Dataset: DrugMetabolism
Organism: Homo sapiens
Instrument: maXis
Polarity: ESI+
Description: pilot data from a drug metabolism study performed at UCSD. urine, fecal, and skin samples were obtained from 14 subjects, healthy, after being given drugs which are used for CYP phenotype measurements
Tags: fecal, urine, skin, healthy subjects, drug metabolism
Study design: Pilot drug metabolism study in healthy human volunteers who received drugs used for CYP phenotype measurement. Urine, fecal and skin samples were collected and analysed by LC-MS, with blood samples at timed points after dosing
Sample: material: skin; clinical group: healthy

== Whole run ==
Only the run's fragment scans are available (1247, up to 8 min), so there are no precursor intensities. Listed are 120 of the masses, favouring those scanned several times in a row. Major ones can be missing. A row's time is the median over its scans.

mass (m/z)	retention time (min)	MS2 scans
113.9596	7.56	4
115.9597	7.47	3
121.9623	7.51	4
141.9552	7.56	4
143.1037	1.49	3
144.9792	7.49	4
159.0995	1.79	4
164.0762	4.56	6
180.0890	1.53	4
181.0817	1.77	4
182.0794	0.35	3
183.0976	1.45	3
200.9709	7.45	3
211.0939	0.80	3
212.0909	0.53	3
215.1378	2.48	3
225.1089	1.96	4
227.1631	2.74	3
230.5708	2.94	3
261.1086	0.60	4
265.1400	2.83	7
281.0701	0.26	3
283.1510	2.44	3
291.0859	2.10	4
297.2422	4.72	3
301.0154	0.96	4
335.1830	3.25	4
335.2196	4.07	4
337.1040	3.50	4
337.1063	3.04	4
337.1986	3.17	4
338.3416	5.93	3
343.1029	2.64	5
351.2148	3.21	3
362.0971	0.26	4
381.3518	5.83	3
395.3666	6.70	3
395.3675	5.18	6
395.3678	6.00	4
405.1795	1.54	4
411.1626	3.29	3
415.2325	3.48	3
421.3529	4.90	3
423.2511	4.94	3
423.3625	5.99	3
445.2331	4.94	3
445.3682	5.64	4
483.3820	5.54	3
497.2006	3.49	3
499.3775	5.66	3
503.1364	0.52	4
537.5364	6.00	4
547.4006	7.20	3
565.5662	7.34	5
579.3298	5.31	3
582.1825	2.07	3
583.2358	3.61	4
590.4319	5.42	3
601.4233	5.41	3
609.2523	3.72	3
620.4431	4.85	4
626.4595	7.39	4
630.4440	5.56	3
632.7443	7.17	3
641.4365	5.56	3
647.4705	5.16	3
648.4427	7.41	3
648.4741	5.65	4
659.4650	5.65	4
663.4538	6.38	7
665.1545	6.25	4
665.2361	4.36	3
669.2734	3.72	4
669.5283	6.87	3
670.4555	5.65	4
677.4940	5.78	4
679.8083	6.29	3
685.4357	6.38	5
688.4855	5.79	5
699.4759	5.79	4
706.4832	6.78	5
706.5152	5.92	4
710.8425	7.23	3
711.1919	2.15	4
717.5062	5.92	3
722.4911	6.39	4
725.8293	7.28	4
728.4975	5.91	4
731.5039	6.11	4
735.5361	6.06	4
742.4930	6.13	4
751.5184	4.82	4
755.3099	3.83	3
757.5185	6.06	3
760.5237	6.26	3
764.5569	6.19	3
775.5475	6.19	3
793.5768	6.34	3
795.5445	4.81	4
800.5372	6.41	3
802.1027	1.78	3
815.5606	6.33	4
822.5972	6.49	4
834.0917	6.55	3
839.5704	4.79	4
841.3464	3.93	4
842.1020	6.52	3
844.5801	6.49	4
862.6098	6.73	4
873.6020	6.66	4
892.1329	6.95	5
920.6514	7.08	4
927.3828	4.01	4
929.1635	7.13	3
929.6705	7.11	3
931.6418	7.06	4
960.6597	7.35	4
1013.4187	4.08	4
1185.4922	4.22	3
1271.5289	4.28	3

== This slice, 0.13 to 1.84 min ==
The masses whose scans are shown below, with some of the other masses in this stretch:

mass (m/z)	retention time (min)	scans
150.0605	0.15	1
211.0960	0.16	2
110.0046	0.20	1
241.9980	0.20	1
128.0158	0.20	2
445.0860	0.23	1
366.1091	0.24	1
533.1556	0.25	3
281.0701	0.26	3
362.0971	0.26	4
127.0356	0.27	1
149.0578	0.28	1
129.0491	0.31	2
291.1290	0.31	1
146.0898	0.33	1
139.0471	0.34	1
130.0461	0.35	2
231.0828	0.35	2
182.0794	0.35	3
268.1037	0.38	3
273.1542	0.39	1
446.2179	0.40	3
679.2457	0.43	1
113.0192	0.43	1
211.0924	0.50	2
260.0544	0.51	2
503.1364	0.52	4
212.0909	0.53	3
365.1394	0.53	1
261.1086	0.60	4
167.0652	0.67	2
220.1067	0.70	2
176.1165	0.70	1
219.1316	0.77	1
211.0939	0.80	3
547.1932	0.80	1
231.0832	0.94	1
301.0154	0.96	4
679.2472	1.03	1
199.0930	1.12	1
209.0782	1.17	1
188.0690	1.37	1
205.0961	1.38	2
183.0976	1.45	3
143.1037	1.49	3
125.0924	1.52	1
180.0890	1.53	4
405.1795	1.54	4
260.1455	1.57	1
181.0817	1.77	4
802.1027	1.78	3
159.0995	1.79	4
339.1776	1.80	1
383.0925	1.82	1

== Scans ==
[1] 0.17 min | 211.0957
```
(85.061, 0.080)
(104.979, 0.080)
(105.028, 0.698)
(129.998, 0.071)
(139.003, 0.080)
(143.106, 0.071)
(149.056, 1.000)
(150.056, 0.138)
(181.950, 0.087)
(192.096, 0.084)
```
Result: The ion is C11H15O4+. This scan alone may not settle the call. Some main peaks are unassigned, so the spectrum may be mixed.

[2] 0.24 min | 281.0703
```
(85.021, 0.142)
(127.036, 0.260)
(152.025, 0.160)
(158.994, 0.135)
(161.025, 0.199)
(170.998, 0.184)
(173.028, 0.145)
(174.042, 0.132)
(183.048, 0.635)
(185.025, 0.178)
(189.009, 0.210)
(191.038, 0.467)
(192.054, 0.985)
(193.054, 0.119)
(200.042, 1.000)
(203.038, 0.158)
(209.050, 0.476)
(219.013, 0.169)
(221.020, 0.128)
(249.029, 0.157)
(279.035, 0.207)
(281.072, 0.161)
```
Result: Likely calcium adduct ion: CaC12H17O5+.

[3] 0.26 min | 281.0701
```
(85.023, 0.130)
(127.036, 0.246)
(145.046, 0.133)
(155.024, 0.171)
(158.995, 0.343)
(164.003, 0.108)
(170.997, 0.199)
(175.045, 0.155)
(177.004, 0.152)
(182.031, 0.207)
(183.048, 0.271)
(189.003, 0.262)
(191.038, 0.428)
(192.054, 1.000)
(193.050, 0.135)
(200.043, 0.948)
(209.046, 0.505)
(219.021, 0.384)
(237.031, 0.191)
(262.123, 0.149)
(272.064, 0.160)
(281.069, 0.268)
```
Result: Likely calcium adduct ion: CaC12H17O5+.

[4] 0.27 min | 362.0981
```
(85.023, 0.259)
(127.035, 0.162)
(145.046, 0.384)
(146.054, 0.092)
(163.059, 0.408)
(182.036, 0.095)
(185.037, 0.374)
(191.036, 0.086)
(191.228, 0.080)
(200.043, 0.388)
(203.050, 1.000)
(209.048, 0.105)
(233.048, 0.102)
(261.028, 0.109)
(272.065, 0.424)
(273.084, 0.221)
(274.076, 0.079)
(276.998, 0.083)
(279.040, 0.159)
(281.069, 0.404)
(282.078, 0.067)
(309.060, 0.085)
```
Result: Precursor loses C6H10O5 to 200.043. Formula candidates: C16H16N3O7+ 0.54. If right, neutral C16H15N3O7, [M+H]+. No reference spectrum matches.

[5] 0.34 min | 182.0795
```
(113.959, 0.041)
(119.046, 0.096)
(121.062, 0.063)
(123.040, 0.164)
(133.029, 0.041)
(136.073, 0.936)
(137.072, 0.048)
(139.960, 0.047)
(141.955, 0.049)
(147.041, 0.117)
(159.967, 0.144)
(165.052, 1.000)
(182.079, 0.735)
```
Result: Precursor loses NH3 to 165.052, H2O + NH3 to 147.041, CH2O2 to 136.073. The ion is C9H12NO3+. This scan alone may not settle the call.

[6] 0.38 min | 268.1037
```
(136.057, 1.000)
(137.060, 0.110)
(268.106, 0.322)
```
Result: [M+H]+ of C10H13N5O4; a weak lead is Adenosine, Nc1ncnc2c1ncn2C1OC(CO)C(O)C1O or something close to it. This scan alone may not settle the call.
Possible structures for C10H13N5O4 [M+H]+ (probability): Adenosine, Nc1ncnc2c1ncn2C1OC(CO)C(O)C1O: 30% | not listed: 70%

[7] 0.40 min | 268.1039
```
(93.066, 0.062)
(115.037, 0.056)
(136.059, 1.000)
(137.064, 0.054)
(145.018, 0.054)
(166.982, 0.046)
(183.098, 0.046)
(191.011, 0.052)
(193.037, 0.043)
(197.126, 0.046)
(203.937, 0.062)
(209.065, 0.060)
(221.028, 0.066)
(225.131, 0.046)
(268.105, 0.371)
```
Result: Precursor loses C5H8O4 to 136.059. C10H14N5O4+; most likely C10H13N5O4 as [M+H]+. No structure assigned. Class: Purine nucleosides.
Possible structures for C10H13N5O4 [M+H]+ (probability): Adenosine, Nc1ncnc2c1ncn2C1OC(CO)C(O)C1O: 24% | 2-(6-aminopurin-9-yl)-5-methoxyoxolane-3,4-diol, COC1OC(n2cnc3c(N)ncnc32)C(O)C1O: 3% | not listed: 73%

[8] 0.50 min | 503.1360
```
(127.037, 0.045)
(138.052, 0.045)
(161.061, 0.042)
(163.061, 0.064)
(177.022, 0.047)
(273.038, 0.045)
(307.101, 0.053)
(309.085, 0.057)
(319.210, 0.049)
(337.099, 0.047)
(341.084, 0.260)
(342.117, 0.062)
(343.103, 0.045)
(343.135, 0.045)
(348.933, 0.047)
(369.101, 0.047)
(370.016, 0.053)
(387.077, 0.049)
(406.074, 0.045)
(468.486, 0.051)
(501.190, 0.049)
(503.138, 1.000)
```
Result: Precursor loses C6H10O5 to 341.084. No confident formula. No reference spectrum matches.

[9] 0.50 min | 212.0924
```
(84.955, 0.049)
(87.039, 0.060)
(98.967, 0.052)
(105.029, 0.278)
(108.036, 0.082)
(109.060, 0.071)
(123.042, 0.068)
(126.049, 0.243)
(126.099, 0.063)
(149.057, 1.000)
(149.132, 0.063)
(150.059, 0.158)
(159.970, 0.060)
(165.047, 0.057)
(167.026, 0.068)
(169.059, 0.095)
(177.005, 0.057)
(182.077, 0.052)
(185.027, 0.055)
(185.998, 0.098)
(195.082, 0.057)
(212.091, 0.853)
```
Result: Tentative composition C10H14NO4+. Some main peaks are unassigned, so the spectrum may be mixed.

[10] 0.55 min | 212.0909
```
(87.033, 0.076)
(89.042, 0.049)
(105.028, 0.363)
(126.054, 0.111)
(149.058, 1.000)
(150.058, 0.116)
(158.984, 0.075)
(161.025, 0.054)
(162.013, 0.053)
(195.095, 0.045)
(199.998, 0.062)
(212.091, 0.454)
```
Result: Tentative composition C10H14NO4+.
Possible structures for C10H10O4 [M+NH4]+ (probability): 2-formyloxyethyl benzoate, O=COCCOC(=O)c1ccccc1 (in silico): 15% | not listed: 85%

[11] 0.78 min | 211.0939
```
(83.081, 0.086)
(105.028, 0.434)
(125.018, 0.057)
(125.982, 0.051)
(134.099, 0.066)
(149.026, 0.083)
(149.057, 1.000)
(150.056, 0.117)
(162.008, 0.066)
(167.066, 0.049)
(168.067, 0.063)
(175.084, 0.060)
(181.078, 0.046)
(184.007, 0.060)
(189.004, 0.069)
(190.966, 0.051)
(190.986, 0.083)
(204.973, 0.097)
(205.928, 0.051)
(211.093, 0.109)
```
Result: Tentative composition C11H15O4+. This scan alone may not settle the call. Some main peaks are unassigned, so the spectrum may be mixed.

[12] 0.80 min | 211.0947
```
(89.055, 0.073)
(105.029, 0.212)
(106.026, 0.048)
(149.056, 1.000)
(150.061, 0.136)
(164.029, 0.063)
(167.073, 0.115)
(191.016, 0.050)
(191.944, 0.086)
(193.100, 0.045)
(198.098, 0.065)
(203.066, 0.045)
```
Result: The ion is C11H15O4+. This scan alone may not settle the call. Some main peaks are unassigned, so the spectrum may be mixed.

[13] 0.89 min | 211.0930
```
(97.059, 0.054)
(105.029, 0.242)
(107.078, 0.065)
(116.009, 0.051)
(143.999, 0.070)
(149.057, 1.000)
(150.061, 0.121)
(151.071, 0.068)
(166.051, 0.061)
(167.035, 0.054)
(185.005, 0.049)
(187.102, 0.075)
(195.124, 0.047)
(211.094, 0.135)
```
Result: Tentative composition C9H16NaO4+. This scan alone may not settle the call.

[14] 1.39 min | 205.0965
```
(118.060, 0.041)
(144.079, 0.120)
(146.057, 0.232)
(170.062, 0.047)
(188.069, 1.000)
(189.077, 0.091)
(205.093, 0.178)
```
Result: Precursor loses NH3 to 188.069. [M+H]+ of C11H12N2O2, probably Tryptophan, NC(Cc1c[nH]c2ccccc12)C(=O)O. Class: Indoles and derivatives. This scan alone may not settle the call.
Possible structures for C11H12N2O2 [M+H]+ (probability): Tryptophan, NC(Cc1c[nH]c2ccccc12)C(=O)O: 87% | not listed: 13%

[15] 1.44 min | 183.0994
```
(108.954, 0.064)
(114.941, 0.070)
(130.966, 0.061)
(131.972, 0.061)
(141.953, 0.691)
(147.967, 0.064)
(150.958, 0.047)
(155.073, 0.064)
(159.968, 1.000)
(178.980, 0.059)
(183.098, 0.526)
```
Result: Reads as inorganic or metal-containing ion. This scan alone may not settle the call.

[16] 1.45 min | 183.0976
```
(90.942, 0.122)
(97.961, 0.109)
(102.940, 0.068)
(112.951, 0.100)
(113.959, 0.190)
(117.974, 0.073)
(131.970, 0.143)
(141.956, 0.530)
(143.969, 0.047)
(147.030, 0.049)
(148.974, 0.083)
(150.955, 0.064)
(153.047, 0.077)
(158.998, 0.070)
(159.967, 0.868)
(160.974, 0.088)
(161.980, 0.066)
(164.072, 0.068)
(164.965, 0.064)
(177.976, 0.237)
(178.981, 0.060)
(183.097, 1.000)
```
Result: Reads as inorganic or metal-containing ion.

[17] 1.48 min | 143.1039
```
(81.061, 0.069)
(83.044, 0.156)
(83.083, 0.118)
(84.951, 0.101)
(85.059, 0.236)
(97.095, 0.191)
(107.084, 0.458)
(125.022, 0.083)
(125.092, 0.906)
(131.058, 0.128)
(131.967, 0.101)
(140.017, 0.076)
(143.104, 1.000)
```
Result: Precursor loses C2H4O2 to 83.083. Tentative composition C6H16NaO2+. This ion alone may not settle the call.

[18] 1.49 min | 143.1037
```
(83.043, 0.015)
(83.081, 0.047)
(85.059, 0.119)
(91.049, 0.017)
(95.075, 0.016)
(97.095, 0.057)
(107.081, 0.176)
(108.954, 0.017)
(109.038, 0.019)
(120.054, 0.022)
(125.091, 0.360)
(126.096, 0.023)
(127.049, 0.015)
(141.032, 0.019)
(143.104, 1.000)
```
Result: Tentative composition C6H16NaO2+. This ion alone may not settle the call.

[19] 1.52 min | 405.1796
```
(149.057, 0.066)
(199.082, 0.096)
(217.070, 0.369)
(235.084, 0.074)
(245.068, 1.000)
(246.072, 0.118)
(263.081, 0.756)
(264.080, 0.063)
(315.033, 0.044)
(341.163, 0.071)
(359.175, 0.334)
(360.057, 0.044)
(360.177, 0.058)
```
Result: Precursor loses CH2O2 to 359.175. Tentative composition C24H25N2O4+. This scan alone may not settle the call.

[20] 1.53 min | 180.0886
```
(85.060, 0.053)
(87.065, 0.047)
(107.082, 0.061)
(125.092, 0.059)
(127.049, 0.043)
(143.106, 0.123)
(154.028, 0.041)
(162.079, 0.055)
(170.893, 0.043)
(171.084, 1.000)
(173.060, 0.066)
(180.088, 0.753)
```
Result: Tentative composition C6H14NO5+. May be an in-source fragment. Some main peaks are unassigned, so the spectrum may be mixed.

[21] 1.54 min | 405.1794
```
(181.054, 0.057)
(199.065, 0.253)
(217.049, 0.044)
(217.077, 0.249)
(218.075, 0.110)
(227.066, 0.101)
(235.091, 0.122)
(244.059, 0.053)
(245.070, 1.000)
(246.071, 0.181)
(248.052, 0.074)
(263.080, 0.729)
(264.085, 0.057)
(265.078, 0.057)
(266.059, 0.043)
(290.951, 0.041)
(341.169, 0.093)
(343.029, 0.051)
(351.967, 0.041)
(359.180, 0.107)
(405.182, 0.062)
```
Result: Tentative composition C24H25N2O4+. This scan alone may not settle the call.

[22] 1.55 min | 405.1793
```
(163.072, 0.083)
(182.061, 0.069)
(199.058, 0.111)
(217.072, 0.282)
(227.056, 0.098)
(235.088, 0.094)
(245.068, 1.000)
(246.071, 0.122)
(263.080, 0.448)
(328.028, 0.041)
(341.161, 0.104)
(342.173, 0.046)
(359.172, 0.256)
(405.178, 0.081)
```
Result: Precursor loses CH2O2 to 359.172, CH2O2 + H2O to 341.161. Tentative composition C24H25N2O4+. This scan alone may not settle the call.

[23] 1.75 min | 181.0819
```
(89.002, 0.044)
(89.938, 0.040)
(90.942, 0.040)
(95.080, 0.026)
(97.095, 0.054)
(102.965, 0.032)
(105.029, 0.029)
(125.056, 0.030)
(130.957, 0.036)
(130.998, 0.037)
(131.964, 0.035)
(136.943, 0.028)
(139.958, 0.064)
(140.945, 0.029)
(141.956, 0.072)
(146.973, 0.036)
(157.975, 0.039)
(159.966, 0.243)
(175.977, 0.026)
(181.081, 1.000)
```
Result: Reads as inorganic or metal-containing ion. This scan alone may not settle the call.

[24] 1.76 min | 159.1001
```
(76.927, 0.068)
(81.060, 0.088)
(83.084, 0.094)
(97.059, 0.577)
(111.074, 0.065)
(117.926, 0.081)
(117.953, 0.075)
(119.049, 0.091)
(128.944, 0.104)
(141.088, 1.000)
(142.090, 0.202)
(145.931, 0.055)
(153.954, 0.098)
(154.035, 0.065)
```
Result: Precursor loses H2O to 141.088. Tentative composition C8H15O3+. This scan alone may not settle the call.

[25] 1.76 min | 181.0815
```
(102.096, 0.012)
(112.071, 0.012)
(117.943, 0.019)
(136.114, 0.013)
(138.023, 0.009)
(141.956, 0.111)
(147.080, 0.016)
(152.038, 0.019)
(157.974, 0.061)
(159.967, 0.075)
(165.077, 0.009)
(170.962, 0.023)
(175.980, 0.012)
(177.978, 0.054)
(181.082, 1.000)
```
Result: Reads as inorganic or metal-containing ion. This scan alone may not settle the call.

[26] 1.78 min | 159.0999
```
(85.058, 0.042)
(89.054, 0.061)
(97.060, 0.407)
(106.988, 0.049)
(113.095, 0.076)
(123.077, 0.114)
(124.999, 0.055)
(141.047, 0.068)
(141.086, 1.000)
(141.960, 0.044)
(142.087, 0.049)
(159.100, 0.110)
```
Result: Tentative composition C8H15O3+. This scan alone may not settle the call.

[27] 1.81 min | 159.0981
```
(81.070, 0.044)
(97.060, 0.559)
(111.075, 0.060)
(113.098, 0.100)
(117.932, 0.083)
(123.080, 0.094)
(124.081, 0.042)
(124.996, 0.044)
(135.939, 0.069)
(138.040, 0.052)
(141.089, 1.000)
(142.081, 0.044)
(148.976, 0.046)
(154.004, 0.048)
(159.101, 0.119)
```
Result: Tentative composition C6H16NaO3+. This ion alone may not settle the call.

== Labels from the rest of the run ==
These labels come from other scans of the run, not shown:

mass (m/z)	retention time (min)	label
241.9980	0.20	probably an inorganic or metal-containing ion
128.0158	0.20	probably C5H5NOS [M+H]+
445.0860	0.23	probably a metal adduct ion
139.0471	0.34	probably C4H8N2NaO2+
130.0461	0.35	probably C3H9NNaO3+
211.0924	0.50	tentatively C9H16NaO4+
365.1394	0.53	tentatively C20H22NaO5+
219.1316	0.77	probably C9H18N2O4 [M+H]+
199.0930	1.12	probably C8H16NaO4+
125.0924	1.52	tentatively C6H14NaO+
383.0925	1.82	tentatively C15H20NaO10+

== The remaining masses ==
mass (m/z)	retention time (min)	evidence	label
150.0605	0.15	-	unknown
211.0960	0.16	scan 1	probably C11H15O4+ (the spectrum may be mixed)
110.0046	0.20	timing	probably [M+H-H2O]+ of the molecule that gives 128.0158 (C5H5NOS)
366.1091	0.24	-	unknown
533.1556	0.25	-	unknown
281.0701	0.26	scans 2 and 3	probably a calcium adduct ion
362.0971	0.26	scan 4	unknown
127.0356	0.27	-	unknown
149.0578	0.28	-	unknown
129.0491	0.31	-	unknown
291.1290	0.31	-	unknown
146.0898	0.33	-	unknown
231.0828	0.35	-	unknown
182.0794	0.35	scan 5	probably C9H12NO3+
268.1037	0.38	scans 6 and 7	tentatively Adenosine or an isomer, C10H13N5O4 [M+H]+
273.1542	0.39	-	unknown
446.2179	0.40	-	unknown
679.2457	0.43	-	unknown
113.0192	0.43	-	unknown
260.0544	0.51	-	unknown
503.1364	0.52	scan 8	unknown
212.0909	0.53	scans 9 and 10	tentatively C10H14NO4+ (the spectrum may be mixed)
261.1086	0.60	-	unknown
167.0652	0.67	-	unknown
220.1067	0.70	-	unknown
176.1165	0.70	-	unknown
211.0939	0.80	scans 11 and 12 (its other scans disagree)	tentatively C11H15O4+ (the spectrum may be mixed)
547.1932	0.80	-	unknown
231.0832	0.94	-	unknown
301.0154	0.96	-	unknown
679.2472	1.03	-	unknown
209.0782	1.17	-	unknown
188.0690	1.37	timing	probably [M+H-NH3]+ of the molecule that gives 205.0961 (likely Tryptophan)
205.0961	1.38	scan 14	likely Tryptophan, C11H12N2O2 [M+H]+
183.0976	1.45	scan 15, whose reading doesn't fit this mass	unknown
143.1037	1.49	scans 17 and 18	tentatively C6H16NaO2+
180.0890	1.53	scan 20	tentatively C6H14NO5+ (the spectrum may be mixed)
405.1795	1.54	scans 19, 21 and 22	tentatively C24H25N2O4+
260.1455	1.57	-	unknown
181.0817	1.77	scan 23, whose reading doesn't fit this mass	unknown
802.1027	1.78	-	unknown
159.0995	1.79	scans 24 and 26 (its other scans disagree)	tentatively C8H15O3+
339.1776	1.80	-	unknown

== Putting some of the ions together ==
- At 0.20 min, 2 masses probably come from one molecule, C5H5NOS: 128.0158 [M+H]+ and 110.0046 [M+H-H2O]+.
- At 1.38 min, 2 masses probably come from one molecule, likely Tryptophan (C11H12N2O2): 205.0961 [M+H]+ and 188.0690 [M+H-NH3]+.